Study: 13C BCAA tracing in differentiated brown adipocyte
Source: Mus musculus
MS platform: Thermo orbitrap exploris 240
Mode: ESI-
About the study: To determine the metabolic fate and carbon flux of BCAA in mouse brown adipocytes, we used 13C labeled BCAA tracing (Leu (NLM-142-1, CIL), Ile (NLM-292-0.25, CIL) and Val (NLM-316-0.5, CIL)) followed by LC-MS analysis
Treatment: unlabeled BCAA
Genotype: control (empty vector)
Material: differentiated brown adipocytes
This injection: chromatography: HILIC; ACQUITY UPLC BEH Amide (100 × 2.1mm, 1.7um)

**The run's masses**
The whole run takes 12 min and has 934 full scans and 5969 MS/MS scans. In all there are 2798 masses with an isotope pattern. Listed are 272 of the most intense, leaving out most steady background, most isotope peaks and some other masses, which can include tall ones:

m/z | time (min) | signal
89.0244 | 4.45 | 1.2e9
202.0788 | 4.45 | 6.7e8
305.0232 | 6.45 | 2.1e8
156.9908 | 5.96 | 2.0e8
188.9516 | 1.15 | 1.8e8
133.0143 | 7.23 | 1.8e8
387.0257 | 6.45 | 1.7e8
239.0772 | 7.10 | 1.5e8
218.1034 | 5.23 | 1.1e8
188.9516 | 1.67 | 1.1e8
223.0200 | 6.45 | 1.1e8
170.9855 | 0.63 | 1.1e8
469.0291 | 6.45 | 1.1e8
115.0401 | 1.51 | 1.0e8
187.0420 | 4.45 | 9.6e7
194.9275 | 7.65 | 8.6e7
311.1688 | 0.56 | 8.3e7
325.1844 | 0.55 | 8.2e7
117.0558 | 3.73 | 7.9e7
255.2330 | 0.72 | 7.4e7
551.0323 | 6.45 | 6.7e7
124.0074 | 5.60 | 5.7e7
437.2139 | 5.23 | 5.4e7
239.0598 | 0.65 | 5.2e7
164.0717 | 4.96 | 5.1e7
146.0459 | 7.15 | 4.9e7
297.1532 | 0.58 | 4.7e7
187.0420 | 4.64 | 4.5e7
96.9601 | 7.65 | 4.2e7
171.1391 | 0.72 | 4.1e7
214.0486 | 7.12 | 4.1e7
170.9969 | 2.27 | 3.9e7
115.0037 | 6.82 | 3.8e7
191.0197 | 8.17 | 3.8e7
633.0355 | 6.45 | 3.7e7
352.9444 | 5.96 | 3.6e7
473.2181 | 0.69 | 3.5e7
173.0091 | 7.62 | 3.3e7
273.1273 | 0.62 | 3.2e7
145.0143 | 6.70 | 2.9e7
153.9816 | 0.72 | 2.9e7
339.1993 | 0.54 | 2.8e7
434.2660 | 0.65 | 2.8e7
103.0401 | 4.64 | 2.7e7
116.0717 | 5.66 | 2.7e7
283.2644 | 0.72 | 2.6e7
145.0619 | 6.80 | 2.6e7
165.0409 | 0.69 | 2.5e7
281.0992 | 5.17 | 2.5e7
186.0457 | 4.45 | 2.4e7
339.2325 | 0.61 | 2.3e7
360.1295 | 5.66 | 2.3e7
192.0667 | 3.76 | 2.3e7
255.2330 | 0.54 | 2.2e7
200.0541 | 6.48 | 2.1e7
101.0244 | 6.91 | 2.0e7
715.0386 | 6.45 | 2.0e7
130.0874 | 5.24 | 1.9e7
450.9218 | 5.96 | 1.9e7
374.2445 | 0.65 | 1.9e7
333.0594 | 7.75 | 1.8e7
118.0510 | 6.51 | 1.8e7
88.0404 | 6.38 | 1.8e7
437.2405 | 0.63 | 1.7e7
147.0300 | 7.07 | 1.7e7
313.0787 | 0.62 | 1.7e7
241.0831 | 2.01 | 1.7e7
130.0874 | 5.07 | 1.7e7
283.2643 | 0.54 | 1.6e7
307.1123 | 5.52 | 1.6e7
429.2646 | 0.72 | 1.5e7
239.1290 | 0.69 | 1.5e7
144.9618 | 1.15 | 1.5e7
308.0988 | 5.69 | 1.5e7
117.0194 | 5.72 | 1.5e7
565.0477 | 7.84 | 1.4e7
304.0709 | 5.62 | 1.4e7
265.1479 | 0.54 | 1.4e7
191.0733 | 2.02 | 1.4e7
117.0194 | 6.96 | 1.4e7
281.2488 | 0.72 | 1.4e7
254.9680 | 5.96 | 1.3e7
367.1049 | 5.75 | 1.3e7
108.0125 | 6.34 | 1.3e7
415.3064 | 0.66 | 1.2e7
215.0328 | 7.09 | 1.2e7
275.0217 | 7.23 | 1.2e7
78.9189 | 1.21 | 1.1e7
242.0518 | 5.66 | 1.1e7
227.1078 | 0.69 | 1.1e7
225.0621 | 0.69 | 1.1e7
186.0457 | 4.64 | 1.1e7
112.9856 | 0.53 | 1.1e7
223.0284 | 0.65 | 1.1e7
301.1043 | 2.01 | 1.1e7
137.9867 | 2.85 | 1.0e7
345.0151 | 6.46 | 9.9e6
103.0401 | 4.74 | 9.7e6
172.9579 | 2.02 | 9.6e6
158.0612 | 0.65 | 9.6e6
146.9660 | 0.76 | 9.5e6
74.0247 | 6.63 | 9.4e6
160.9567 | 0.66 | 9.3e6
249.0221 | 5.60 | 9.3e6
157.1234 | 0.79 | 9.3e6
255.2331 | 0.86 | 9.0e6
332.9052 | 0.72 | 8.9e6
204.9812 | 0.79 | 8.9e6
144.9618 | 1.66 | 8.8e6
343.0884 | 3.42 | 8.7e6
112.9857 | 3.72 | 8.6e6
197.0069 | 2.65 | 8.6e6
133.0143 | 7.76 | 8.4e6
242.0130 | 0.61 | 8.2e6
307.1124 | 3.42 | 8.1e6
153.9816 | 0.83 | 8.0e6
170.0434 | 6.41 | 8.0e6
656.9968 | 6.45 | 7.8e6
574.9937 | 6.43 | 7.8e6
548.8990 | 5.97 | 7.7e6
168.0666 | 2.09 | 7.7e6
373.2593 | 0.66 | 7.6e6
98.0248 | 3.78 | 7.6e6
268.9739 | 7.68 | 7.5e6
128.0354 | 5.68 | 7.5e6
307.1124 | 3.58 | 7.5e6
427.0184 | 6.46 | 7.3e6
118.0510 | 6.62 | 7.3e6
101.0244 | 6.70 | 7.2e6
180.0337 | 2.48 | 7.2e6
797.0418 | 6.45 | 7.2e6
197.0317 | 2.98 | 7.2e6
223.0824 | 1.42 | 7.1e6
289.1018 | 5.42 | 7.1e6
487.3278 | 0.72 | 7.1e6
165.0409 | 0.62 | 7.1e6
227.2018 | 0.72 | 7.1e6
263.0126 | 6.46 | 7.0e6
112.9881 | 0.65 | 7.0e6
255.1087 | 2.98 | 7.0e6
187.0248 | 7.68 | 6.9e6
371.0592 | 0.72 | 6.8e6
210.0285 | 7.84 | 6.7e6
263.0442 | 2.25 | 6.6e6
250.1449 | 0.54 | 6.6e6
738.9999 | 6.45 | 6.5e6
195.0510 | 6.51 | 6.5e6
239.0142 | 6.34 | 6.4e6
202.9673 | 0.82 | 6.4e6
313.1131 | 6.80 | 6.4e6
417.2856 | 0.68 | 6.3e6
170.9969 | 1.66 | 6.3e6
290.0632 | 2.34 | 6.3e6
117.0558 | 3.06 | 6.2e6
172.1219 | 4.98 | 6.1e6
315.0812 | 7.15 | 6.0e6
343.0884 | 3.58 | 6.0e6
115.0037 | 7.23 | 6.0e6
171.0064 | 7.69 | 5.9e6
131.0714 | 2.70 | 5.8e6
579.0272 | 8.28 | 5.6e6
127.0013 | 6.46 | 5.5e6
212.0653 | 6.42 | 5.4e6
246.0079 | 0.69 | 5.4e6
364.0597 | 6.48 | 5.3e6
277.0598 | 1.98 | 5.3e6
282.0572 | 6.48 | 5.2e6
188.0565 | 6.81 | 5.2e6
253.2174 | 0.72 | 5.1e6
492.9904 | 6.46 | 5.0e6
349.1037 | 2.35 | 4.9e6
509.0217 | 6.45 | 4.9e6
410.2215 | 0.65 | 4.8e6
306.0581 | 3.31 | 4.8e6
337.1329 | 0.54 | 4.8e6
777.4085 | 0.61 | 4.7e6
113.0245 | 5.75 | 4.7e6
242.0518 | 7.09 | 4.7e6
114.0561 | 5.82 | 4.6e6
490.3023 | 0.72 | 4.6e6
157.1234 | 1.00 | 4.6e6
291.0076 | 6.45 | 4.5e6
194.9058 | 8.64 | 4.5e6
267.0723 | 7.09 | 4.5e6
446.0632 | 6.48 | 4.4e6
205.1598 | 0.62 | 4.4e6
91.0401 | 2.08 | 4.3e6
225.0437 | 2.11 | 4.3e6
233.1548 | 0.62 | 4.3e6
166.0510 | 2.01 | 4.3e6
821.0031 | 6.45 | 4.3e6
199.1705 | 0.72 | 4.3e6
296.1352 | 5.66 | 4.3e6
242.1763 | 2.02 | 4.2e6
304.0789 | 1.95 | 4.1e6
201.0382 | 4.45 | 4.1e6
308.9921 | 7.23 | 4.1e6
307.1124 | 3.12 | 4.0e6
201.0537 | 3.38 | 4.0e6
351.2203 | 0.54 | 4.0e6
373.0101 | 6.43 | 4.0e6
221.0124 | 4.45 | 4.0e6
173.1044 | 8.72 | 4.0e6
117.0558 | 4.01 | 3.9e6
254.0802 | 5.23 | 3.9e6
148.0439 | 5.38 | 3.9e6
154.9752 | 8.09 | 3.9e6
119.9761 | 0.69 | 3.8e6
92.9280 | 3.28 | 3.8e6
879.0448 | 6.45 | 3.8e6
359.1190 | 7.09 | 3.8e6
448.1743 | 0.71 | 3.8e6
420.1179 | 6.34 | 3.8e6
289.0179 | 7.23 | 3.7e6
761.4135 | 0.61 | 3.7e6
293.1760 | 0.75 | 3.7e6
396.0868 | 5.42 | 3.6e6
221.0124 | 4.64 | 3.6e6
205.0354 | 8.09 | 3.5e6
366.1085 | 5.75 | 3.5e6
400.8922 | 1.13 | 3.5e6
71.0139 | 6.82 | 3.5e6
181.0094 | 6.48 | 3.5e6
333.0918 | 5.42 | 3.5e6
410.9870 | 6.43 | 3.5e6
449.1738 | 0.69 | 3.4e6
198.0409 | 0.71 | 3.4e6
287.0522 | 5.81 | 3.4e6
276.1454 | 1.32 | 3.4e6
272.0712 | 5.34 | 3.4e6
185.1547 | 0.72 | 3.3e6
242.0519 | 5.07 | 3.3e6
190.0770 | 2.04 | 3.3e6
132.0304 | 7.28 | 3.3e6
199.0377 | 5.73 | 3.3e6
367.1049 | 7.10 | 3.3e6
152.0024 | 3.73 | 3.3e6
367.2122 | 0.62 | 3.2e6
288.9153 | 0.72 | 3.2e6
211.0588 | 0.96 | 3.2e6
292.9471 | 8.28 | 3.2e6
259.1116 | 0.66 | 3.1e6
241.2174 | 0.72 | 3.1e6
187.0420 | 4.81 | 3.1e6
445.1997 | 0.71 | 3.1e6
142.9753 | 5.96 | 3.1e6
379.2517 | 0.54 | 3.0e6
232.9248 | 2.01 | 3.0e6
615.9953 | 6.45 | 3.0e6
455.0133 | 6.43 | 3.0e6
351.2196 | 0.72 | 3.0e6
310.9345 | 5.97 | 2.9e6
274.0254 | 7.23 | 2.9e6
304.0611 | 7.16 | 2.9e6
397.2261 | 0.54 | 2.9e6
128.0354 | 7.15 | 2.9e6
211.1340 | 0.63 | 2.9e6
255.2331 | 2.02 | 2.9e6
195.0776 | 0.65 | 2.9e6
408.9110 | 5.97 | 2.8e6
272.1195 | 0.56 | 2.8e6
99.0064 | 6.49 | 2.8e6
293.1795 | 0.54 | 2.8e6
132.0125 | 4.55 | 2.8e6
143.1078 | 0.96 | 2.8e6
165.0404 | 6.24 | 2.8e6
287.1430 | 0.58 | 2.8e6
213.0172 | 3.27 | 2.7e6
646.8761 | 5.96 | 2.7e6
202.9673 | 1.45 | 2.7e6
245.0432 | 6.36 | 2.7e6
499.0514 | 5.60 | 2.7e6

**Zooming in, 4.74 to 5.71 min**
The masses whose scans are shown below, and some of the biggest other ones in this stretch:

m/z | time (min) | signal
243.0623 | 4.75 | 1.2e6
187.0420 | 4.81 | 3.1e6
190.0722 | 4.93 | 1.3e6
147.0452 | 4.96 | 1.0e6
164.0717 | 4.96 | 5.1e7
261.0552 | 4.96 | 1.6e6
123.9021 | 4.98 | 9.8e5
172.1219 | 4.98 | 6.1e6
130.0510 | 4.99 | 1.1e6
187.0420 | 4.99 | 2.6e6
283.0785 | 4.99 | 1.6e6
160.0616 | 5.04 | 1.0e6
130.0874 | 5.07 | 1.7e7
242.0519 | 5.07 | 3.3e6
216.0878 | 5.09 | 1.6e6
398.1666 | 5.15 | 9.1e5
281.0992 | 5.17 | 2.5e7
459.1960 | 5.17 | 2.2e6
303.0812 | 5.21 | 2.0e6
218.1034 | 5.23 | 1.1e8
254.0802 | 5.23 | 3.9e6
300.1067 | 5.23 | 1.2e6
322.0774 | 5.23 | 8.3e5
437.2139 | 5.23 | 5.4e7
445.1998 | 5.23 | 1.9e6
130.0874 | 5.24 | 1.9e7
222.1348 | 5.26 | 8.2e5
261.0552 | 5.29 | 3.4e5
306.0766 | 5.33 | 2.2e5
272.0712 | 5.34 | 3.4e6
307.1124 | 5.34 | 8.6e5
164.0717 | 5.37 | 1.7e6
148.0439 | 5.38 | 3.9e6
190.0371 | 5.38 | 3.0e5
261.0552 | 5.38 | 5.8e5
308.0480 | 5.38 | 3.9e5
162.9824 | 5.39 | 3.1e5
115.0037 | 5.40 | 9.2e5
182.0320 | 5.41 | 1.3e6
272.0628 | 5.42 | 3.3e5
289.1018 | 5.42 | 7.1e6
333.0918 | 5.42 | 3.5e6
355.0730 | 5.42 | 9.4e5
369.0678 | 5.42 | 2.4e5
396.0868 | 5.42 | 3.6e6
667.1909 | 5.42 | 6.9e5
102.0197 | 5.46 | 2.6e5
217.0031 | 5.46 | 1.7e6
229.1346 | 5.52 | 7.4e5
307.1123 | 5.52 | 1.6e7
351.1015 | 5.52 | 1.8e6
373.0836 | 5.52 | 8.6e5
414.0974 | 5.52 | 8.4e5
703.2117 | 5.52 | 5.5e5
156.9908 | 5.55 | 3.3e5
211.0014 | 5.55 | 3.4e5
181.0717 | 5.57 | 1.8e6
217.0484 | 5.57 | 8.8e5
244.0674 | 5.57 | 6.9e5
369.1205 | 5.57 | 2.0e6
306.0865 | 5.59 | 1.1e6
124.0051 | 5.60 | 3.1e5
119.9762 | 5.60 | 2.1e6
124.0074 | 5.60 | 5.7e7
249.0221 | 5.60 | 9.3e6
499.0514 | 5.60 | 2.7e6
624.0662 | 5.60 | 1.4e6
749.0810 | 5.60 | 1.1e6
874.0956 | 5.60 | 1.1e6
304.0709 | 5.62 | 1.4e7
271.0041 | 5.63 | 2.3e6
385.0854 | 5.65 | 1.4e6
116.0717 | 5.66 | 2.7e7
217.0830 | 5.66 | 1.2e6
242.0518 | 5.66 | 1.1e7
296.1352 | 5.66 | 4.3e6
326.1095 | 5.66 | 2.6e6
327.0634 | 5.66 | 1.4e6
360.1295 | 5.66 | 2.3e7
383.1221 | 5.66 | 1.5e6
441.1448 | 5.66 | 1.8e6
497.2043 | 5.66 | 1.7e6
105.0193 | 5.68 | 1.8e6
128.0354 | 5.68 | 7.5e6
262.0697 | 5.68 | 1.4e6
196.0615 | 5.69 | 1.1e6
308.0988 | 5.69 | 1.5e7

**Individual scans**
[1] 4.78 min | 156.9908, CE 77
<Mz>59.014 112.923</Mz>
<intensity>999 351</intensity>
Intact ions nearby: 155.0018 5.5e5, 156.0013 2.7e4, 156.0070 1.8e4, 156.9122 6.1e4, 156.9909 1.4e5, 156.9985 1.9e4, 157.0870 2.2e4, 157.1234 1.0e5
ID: Precursor loses H3PO4 to 59.014. Fragments with one fitting formula: 59.014 C2H3O2-. No formula scored well. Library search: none. The spectrum may be mixed.

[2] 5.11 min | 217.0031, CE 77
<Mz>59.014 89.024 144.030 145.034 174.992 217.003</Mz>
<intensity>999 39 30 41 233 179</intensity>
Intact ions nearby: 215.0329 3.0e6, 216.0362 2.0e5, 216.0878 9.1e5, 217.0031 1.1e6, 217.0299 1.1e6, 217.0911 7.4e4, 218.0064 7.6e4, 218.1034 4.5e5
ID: Fragments with one fitting formula: 59.014 C2H3O2-. Ranked ion formulas (unconfirmed): C4H11O6P2-, score 0.25. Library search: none. The spectrum may be mixed.

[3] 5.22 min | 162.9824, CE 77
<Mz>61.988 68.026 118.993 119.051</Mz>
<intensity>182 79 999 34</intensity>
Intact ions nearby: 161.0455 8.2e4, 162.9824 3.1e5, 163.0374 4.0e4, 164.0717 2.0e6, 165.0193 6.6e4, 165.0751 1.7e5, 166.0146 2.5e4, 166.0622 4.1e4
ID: Tentative composition C3F5O2-.
Fragment ions:
118.993 C2F5- (CO2 lost)

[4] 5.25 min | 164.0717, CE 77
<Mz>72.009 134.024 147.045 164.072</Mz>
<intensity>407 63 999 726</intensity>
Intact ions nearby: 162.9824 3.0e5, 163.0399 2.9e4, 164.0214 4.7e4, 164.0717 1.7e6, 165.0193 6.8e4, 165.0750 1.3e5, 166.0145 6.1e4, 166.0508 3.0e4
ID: Composition C9H10NO2-; not identified further. Likely class: Carboxylic acids and derivatives.
Fragment ions:
164.072 precursor
147.045 C9H7O2- (NH3 lost)
72.009 C2H2NO2- (C7H8 lost)

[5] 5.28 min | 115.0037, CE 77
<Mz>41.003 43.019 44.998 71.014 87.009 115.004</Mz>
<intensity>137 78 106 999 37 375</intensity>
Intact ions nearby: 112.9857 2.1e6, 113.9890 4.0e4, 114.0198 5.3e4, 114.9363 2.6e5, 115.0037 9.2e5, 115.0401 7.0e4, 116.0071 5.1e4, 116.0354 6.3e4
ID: Composition C4H3O4-; not identified further.
Fragment ions:
115.004 precursor
71.014 C3H3O2- (CO2 lost)
44.998 CHO2- (C3H2O2 lost)
43.019 C2H3O- (C2O3 lost)
41.003 C2HO- (C2H2O3 lost)

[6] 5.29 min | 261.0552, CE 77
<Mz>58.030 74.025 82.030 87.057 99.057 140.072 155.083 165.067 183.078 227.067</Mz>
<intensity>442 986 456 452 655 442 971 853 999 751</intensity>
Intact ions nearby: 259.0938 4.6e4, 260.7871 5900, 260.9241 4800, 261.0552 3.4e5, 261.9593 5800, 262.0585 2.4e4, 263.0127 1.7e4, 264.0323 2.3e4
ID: Ion C9H13N2O5S-, likely [M-H]- of C9H14N2O5S; structure open.
Fragment ions:
227.067 C9H11N2O5- (H2S lost)
183.078 C8H11N2O3- (CH2O2S lost)
165.067 C8H9N2O2- (CH4O3S lost)
155.083 C7H11N2O2-
140.072 C7H10NO2-
99.057 C4H7N2O-
87.057 C3H7N2O-
82.030 C4H4NO-
74.025 C2H4NO2-
58.030 C2H4NO-
Possible structures for C9H14N2O5S [M-H]- (probability):
O=CCCC(=O)NC(CS)C(=O)NCC(=O)O (in silico) (0.18)
something else (0.82)

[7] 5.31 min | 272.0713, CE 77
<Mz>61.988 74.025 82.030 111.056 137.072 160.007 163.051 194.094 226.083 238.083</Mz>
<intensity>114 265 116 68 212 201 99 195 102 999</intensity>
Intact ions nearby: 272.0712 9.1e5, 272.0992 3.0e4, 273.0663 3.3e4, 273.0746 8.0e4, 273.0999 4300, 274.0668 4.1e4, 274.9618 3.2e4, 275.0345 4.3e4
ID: Composition C10H14N3O4S-; not identified further.
Fragment ions:
238.083 C10H12N3O4- (H2S lost)
226.083 C9H12N3O4- (CH2S lost)
194.094 C9H12N3O2- (CH2O2S lost)
163.051 C8H7N2O2-
160.007 C5H6NO3S-
137.072 C7H9N2O-
111.056 C5H7N2O-
82.030 C4H4NO-
74.025 C2H4NO2-

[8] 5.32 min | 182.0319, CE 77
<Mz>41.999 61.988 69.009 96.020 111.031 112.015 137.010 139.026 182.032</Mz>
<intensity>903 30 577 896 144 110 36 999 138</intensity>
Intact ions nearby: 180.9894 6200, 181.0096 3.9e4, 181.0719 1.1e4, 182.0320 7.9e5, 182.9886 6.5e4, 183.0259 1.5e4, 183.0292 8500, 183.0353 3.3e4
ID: Composition C5H4N5O3-; not identified further.
Fragment ions:
182.032 precursor
139.026 C4H3N4O2- (HNCO lost)
112.015 C3H2N3O2- (C2H2N2O lost)
96.020 C3H2N3O- (C2H2N2O2 lost)
69.009 C2HN2O-
41.999 CNO-

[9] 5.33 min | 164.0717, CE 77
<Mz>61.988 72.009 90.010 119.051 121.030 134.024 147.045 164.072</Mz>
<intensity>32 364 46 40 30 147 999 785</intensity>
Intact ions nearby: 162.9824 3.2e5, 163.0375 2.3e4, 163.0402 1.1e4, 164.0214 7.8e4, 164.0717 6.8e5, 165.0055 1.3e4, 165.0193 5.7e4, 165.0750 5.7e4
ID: Composition C9H10NO2-; not identified further. Likely class: Carboxylic acids and derivatives.
Fragment ions:
164.072 precursor
147.045 C9H7O2- (NH3 lost)
119.051 C8H7O- (CH3NO lost)
72.009 C2H2NO2- (C7H8 lost)

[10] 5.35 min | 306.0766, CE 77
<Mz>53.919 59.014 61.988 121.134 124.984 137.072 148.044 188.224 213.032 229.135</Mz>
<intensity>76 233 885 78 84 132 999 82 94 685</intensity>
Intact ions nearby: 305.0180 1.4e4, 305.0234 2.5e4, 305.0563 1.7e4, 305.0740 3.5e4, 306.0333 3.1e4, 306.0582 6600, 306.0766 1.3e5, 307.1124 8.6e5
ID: Fragments with one fitting formula: 137.072 C7H9N2O-, 59.014 C2H3O2-. No formula scored well. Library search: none.

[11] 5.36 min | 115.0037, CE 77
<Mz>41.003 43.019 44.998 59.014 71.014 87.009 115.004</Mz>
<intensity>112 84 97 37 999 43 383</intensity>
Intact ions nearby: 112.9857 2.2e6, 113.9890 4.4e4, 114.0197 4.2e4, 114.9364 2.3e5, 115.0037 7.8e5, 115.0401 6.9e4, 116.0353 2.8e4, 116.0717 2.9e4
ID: Composition C4H3O4-; not identified further.
Fragment ions:
115.004 precursor
87.009 C3H3O3- (CO lost)
71.014 C3H3O2- (CO2 lost)
44.998 CHO2- (C3H2O2 lost)
43.019 C2H3O- (C2O3 lost)
41.003 C2HO- (C2H2O3 lost)

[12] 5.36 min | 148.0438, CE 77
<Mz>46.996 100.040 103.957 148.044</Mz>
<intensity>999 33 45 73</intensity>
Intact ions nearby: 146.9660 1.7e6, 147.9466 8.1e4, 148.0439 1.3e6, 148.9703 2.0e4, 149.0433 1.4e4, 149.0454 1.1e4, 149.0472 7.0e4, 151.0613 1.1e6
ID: Composition C5H10NO2S-; not identified further. Likely class: Carboxylic acids and derivatives.
Fragment ions:
148.044 precursor
46.996 CH3S-

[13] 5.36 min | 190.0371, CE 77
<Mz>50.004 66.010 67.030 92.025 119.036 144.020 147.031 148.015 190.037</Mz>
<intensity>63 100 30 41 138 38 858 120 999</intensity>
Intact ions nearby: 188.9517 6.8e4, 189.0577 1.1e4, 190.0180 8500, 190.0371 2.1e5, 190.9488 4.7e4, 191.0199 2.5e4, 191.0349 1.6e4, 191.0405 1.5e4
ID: Composition C7H4N5O2-; not identified further. Likely class: Pteridines and derivatives.
Fragment ions:
190.037 precursor
119.036 C5H3N4- (C2HNO2 lost)
92.025 C4H2N3- (C3H2N2O2 lost)
50.004 C3N-

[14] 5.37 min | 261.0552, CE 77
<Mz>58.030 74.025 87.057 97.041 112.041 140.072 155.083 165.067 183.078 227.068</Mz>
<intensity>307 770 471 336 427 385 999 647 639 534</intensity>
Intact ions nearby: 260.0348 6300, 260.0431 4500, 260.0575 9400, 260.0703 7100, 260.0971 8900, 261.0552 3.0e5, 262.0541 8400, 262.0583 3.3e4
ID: Composition C9H13N2O5S-; not identified further. Likely class: Carboxylic acids and derivatives.
Fragment ions:
227.068 C9H11N2O5- (H2S lost)
183.078 C8H11N2O3- (CH2O2S lost)
165.067 C8H9N2O2- (CH4O3S lost)
155.083 C7H11N2O2-
140.072 C7H10NO2-
112.041 C5H6NO2-
97.041 C4H5N2O-
87.057 C3H7N2O-
74.025 C2H4NO2-
58.030 C2H4NO-

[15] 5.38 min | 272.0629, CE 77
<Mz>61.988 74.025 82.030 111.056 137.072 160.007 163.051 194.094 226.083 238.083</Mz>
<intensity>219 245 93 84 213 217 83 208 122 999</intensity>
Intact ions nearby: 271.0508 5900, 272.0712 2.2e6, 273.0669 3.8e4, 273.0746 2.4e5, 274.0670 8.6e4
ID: Fragments with one fitting formula: 74.025 C2H4NO2-. No formula scored well. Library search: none. The spectrum may be mixed.

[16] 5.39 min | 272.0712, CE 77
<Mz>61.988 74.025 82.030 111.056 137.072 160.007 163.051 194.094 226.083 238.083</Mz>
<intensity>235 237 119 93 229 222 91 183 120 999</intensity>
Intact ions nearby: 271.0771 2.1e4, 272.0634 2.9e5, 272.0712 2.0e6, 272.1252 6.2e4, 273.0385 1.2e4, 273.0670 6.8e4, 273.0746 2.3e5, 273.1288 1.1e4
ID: Composition C10H14N3O4S-; not identified further. Likely class: Carboxylic acids and derivatives.
Fragment ions:
238.083 C10H12N3O4- (H2S lost)
226.083 C9H12N3O4- (CH2S lost)
194.094 C9H12N3O2- (CH2O2S lost)
163.051 C8H7N2O2-
160.007 C5H6NO3S-
137.072 C7H9N2O-
111.056 C5H7N2O-
82.030 C4H4NO-
74.025 C2H4NO2-

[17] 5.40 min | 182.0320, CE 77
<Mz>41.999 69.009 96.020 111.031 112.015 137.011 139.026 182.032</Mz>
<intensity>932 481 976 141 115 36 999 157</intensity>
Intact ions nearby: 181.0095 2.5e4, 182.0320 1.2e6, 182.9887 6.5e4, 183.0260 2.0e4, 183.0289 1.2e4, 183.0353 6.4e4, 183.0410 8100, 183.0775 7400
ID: Composition C5H4N5O3-; not identified further.
Fragment ions:
182.032 precursor
139.026 C4H3N4O2- (HNCO lost)
112.015 C3H2N3O2- (C2H2N2O lost)
96.020 C3H2N3O- (C2H2N2O2 lost)
69.009 C2HN2O-
41.999 CNO-

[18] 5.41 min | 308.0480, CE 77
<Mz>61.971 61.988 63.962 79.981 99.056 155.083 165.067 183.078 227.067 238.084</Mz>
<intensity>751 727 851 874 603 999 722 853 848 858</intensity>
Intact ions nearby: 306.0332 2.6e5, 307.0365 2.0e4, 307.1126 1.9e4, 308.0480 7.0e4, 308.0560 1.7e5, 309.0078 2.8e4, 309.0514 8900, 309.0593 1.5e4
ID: Composition C10H15ClN3O4S-; not identified further. Likely class: Carboxylic acids and derivatives. Another ion of the same compound would help confirm this.
Fragment ions:
238.084 C10H12N3O4-
183.078 C8H11N2O3-
165.067 C8H9N2O2-
155.083 C7H11N2O2-
99.056 C4H7N2O-

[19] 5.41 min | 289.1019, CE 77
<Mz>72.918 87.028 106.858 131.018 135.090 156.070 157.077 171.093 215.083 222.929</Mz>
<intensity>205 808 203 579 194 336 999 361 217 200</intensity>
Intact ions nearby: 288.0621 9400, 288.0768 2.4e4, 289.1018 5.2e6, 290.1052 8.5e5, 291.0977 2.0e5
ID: Composition C15H17N2O2S-; not identified further. Another ion of the same compound would help confirm this.
Fragment ions:
215.083 C12H11N2O2- (C3H6S lost)
171.093 C11H11N2-
157.077 C10H9N2-
156.070 C10H8N2-•
131.018 C5H7O2S-
87.028 C4H7S-

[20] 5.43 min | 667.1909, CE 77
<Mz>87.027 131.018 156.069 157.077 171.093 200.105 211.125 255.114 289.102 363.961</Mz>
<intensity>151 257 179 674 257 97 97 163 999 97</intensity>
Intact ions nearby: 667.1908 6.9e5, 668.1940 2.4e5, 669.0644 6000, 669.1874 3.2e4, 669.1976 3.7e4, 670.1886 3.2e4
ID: Fragments with one fitting formula: 171.093 C11H11N2-, 157.077 C10H9N2-. Ranked ion formulas (unconfirmed): C40H31N2O6S-, score 0.23. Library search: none.

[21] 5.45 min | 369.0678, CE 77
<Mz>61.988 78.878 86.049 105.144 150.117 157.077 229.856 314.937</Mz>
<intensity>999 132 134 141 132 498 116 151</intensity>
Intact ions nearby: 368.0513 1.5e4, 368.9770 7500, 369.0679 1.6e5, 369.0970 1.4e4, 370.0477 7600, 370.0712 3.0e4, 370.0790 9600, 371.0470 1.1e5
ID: Tentative composition C16H18ClN2O4S-. Another ion of the same compound would help confirm this.
Fragment ions:
157.077 C10H9N2-
150.117 C9H14N2-•

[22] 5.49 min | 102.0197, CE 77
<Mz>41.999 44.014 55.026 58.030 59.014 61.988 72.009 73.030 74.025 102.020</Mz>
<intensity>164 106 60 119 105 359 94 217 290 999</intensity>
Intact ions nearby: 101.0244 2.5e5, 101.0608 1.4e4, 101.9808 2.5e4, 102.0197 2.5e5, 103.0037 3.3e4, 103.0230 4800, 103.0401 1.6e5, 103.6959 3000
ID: Composition C3H4NO3-; not identified further. Likely class: Carboxylic acids and derivatives.
Fragment ions:
102.020 precursor
74.025 C2H4NO2- (CO lost)
72.009 C2H2NO2- (CH2O lost)
59.014 C2H3O2- (HNCO lost)
58.030 C2H4NO- (CO2 lost)
44.014 CH2NO- (C2H2O2 lost)
41.999 CNO- (C2H4O2 lost)

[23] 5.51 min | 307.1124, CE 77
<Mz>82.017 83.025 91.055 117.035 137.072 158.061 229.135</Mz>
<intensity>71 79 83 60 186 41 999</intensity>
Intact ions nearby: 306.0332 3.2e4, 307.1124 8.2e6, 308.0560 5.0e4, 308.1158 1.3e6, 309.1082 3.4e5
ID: Composition C15H19N2O3S-; not identified further.
Fragment ions:
229.135 C14H17N2O- (CH2O2S lost)
158.061 C10H8NO-
137.072 C7H9N2O-
117.035 C8H5O-
91.055 C7H7-
83.025 C3H3N2O-

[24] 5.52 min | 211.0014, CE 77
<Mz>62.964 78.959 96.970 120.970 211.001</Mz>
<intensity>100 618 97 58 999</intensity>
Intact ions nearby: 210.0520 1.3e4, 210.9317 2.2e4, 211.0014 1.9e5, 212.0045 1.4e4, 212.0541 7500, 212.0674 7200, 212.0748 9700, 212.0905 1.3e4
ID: Ion C5H8O7P-, likely [M-H]- of C5H9O7P; structure open.
Fragment ions:
211.001 precursor
120.970 C2H2O4P- (C3H6O3 lost)
96.970 H2O4P-
78.959 O3P-
Possible structures for C5H9O7P [M-H]- (probability):
O=P1(O)OC2OCC(O)C(O)C2O1 (0.23)
O=P1(O)OC2OC(CO)C(O)C2O1 (0.16)
something else (0.61)

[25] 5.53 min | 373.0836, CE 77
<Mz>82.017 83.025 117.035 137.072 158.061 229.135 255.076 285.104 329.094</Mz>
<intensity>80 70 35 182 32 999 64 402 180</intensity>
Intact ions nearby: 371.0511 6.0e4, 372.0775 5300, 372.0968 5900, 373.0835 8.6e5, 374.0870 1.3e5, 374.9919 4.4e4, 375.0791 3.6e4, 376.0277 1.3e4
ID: Ion C16H18N2NaO5S-, likely [M+Na-2H]- of C16H20N2O5S; structure open. Another ion of the same compound would help confirm this.
Fragment ions:
329.094 C15H18N2NaO3S- (CO2 lost)
285.104 C14H18N2NaOS- (C2O4 lost)
255.076 C12H12N2NaO3-
229.135 C14H17N2O-
137.072 C7H9N2O-
83.025 C3H3N2O-

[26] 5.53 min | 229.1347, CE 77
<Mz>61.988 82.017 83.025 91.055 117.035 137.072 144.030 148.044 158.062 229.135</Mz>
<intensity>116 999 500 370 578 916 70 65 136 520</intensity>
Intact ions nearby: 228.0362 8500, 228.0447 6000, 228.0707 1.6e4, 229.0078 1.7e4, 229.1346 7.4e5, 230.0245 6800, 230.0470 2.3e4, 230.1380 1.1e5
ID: Elutes with scan 25, which has this ion among its fragments, so it may be a piece broken off in the ion source. Going by this scan only: Composition C14H17N2O-; not identified further.
Fragment ions:
229.135 precursor
158.062 C10H8NO- (C4H9N lost)
137.072 C7H9N2O- (C7H8 lost)
117.035 C8H5O-
91.055 C7H7-
83.025 C3H3N2O-
82.017 C3H2N2O-•

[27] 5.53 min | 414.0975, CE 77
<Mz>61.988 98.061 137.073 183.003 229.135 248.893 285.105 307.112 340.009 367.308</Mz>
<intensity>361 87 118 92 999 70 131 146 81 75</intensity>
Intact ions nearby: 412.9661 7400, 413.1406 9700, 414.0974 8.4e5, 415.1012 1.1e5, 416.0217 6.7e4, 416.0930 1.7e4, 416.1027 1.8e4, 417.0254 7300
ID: Comes out with scan 25, and together they fit one molecule, C16H20N2O5S, as [M+Na-2H]- there and [M+NO3]- here. From this scan alone: Ranked ion formulas (unconfirmed): C16H20N3O8S-, score 0.78. If C16H20N3O8S-: assigned product ions: 307.112 C15H19N2O3S-, 229.135 C14H17N2O-, 137.073 C7H9N2O-, 98.061 C5H8NO-. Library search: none.

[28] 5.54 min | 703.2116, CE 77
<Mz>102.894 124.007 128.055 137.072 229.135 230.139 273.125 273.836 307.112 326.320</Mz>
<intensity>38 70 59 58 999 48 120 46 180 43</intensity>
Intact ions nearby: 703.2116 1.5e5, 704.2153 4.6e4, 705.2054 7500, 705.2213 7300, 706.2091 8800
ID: Appears at about the same time as scan 25, and together they fit one molecule, C16H20N2O5S, as [M+Na-2H]- there and [2M-H]- here. That would make the ion C32H39N4O10S2-.
Fragment ions:
273.125 C15H17N2O3-
229.135 C14H17N2O-
137.072 C7H9N2O-
128.055 C6H10NS-
124.007 C2H6NO3S-

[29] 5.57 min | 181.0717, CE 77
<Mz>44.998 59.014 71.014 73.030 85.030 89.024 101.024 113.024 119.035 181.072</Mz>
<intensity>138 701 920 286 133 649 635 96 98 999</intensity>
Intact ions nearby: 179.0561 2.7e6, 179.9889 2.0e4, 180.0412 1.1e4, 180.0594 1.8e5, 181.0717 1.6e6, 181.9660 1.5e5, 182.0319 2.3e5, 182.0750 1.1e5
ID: C6H14O6, [M-H]-: Mannitol or an isomer (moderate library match). OCC(O)C(O)C(O)C(O)CO. Belongs to Organic oxygen compounds > Organooxygen compounds.
Fragment ions:
181.072 precursor
119.035 C4H7O4- (C2H6O2 lost)
113.024 C5H5O3-
101.024 C4H5O3-
89.024 C3H5O3- (C3H8O3 lost)
85.030 C4H5O2-
73.030 C3H5O2-
71.014 C3H3O2-
59.014 C2H3O2-

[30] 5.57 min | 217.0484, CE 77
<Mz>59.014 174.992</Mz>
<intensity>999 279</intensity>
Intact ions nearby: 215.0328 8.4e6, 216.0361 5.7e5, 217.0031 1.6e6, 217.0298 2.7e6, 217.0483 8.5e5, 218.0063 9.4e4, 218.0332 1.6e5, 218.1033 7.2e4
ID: Comes out with scan 29, and the two masses fit one molecule, C6H14O6, as [M-H]- there and [M+Cl]- here. [M+Cl]- of C6H14O6; probably Mannitol, OCC(O)C(O)C(O)C(O)CO or a near isomer. Likely class: Organooxygen compounds. The spectrum may be mixed.
Fragment ions:
59.014 C2H3O2-

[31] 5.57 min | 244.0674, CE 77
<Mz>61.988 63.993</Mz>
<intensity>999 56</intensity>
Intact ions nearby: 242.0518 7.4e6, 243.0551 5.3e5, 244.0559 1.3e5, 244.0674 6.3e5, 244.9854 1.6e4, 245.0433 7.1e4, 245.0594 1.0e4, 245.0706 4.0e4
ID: Elutes with scan 30, and the two masses fit one molecule, C6H14O6, as [M+Cl]- there and [M+NO3]- here. That would make the ion C6H14NO9-.

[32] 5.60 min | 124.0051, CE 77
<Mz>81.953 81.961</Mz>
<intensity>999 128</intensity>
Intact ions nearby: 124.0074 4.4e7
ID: Reads as inorganic or metal-containing ion.

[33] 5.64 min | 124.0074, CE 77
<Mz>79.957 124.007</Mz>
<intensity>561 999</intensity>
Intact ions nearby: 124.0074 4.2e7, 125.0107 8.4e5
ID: Best structure, with high confidence: Taurine, NCCS(=O)(=O)O (C2H7NO3S, [M-H]-). Likely class: Organic sulfonic acids and derivatives.
Possible structures for C2H7NO3S [M-H]- (probability):
Taurine, NCCS(=O)(=O)O (0.94)
something else (0.06)

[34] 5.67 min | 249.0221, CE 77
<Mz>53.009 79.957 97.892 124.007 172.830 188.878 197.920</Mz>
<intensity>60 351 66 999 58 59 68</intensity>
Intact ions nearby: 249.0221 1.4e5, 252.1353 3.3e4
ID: Appears at about the same time as scan 33, and together they fit one molecule, C2H7NO3S, as [M-H]- there and [2M-H]- here. That would make the ion C4H13N2O6S2-.
Fragment ions:
124.007 C2H6NO3S-

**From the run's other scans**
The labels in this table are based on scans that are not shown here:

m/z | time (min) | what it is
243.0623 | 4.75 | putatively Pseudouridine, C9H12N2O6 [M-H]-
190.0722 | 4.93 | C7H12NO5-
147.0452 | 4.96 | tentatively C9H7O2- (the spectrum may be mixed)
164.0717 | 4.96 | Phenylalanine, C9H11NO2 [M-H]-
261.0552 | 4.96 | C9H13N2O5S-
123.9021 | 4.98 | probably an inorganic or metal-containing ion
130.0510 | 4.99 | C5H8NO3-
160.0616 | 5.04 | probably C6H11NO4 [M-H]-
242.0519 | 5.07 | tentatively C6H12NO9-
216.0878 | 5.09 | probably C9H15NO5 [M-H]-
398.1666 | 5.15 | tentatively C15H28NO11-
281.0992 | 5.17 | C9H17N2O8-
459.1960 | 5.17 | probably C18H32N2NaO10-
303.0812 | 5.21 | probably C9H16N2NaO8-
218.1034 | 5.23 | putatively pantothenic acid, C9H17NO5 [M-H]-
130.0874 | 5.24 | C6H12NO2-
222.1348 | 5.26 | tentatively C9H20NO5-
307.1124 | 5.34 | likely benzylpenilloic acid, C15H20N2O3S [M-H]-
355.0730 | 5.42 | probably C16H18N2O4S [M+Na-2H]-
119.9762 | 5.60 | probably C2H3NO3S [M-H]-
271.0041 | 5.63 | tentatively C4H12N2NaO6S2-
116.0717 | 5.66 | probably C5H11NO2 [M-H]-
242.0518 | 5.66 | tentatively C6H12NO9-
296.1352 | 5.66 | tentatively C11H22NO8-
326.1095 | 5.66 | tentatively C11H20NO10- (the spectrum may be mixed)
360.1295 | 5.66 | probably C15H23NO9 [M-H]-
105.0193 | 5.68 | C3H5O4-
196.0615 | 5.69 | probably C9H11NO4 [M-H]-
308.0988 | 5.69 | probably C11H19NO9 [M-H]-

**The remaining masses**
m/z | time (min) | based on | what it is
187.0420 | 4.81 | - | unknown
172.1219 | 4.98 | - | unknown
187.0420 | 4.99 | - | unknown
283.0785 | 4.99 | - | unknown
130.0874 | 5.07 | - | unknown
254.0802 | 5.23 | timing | probably [M+Cl]- of the molecule that gives 218.1034 (putatively pantothenic acid)
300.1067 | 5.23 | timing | probably [M-H+CH3COONa]- of the molecule that gives 218.1034 (putatively pantothenic acid)
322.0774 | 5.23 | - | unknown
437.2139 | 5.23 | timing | probably [2M-H]- of the molecule that gives 218.1034 (putatively pantothenic acid)
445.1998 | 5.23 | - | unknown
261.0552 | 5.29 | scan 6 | probably C9H14N2O5S [M-H]-
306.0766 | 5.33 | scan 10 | unknown
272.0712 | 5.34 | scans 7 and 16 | C10H14N3O4S-
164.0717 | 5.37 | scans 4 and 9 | C9H10NO2-
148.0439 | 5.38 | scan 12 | C5H10NO2S-
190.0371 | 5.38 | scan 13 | C7H4N5O2-
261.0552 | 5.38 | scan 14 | C9H13N2O5S-
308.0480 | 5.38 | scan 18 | probably C10H15ClN3O4S-
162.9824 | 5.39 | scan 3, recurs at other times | tentatively C3F5O2- (perhaps background, or a peak's tail)
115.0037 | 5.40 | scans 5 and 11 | C4H3O4-
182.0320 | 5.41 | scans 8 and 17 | C5H4N5O3-
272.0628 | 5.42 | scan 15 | unknown
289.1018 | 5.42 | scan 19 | probably C15H17N2O2S-
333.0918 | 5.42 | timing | probably [M-H]- of the molecule that gives 355.0730 (C16H18N2O4S)
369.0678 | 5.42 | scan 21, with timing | probably [M+Cl]- of the molecule that gives 355.0730 (C16H18N2O4S)
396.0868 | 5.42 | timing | probably [M+NO3]- of the molecule that gives 355.0730 (C16H18N2O4S)
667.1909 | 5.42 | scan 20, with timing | probably [2M-H]- of the molecule that gives 355.0730 (C16H18N2O4S)
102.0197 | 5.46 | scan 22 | C3H4NO3-
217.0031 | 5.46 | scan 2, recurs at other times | unknown (perhaps background, or a peak's tail)
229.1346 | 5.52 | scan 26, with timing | C14H17N2O-, probably an in-source fragment of the molecule that gives 373.0836 (C16H20N2O5S)
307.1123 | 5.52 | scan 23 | C15H19N2O3S-
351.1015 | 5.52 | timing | probably [M-H]- of the molecule that gives 373.0836 (C16H20N2O5S)
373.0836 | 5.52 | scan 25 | probably C16H20N2O5S [M+Na-2H]-
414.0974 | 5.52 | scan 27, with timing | probably [M+NO3]- of the molecule that gives 373.0836 (C16H20N2O5S)
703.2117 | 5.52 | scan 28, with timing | probably [2M-H]- of the molecule that gives 373.0836 (C16H20N2O5S)
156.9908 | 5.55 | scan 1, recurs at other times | unknown (perhaps background, or a peak's tail)
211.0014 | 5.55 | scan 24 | probably C5H9O7P [M-H]-
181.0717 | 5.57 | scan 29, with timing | probably [M-H]- of the molecule that gives 217.0484 (likely Mannitol or an isomer)
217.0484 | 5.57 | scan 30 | likely Mannitol or an isomer, C6H14O6 [M+Cl]- (the spectrum may be mixed)
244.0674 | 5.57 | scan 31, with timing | probably [M+NO3]- of the molecule that gives 217.0484 (likely Mannitol or an isomer)
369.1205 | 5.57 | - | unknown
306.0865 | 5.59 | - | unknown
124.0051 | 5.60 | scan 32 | probably an inorganic or metal-containing ion
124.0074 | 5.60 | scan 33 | Taurine, C2H7NO3S [M-H]-
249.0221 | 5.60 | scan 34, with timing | probably [2M-H]- of the molecule that gives 124.0074 (Taurine)
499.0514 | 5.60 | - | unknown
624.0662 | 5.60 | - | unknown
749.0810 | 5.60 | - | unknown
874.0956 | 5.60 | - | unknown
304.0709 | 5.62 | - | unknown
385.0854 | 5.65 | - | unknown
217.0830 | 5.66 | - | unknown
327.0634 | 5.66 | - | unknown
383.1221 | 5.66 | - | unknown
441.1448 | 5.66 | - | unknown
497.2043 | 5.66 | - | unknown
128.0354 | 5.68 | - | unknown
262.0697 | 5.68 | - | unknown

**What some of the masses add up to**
- At 5.23 min, 4 masses probably come from one molecule, putatively pantothenic acid (C9H17NO5): 218.1034 [M-H]-, 254.0802 [M+Cl]-, 300.1067 [M-H+CH3COONa]- and 437.2139 [2M-H]-.
- At 5.42 min, 5 masses probably come from one molecule, C16H18N2O4S: 355.0730 [M+Na-2H]-, 333.0918 [M-H]-, 369.0678 [M+Cl]-, 396.0868 [M+NO3]- and 667.1909 [2M-H]-.
- At 5.52 min, 5 masses probably come from one molecule, C16H20N2O5S: 373.0836 [M+Na-2H]-, 351.1015 [M-H]-, 414.0974 [M+NO3]-, 703.2117 [2M-H]- and 229.1346 fragment.
- At 5.57 min, 3 masses probably come from one molecule, likely Mannitol or an isomer (C6H14O6): 217.0484 [M+Cl]-, 181.0717 [M-H]- and 244.0674 [M+NO3]-.
- At 5.60 min, 2 masses probably come from one molecule, Taurine (C2H7NO3S): 124.0074 [M-H]- and 249.0221 [2M-H]-.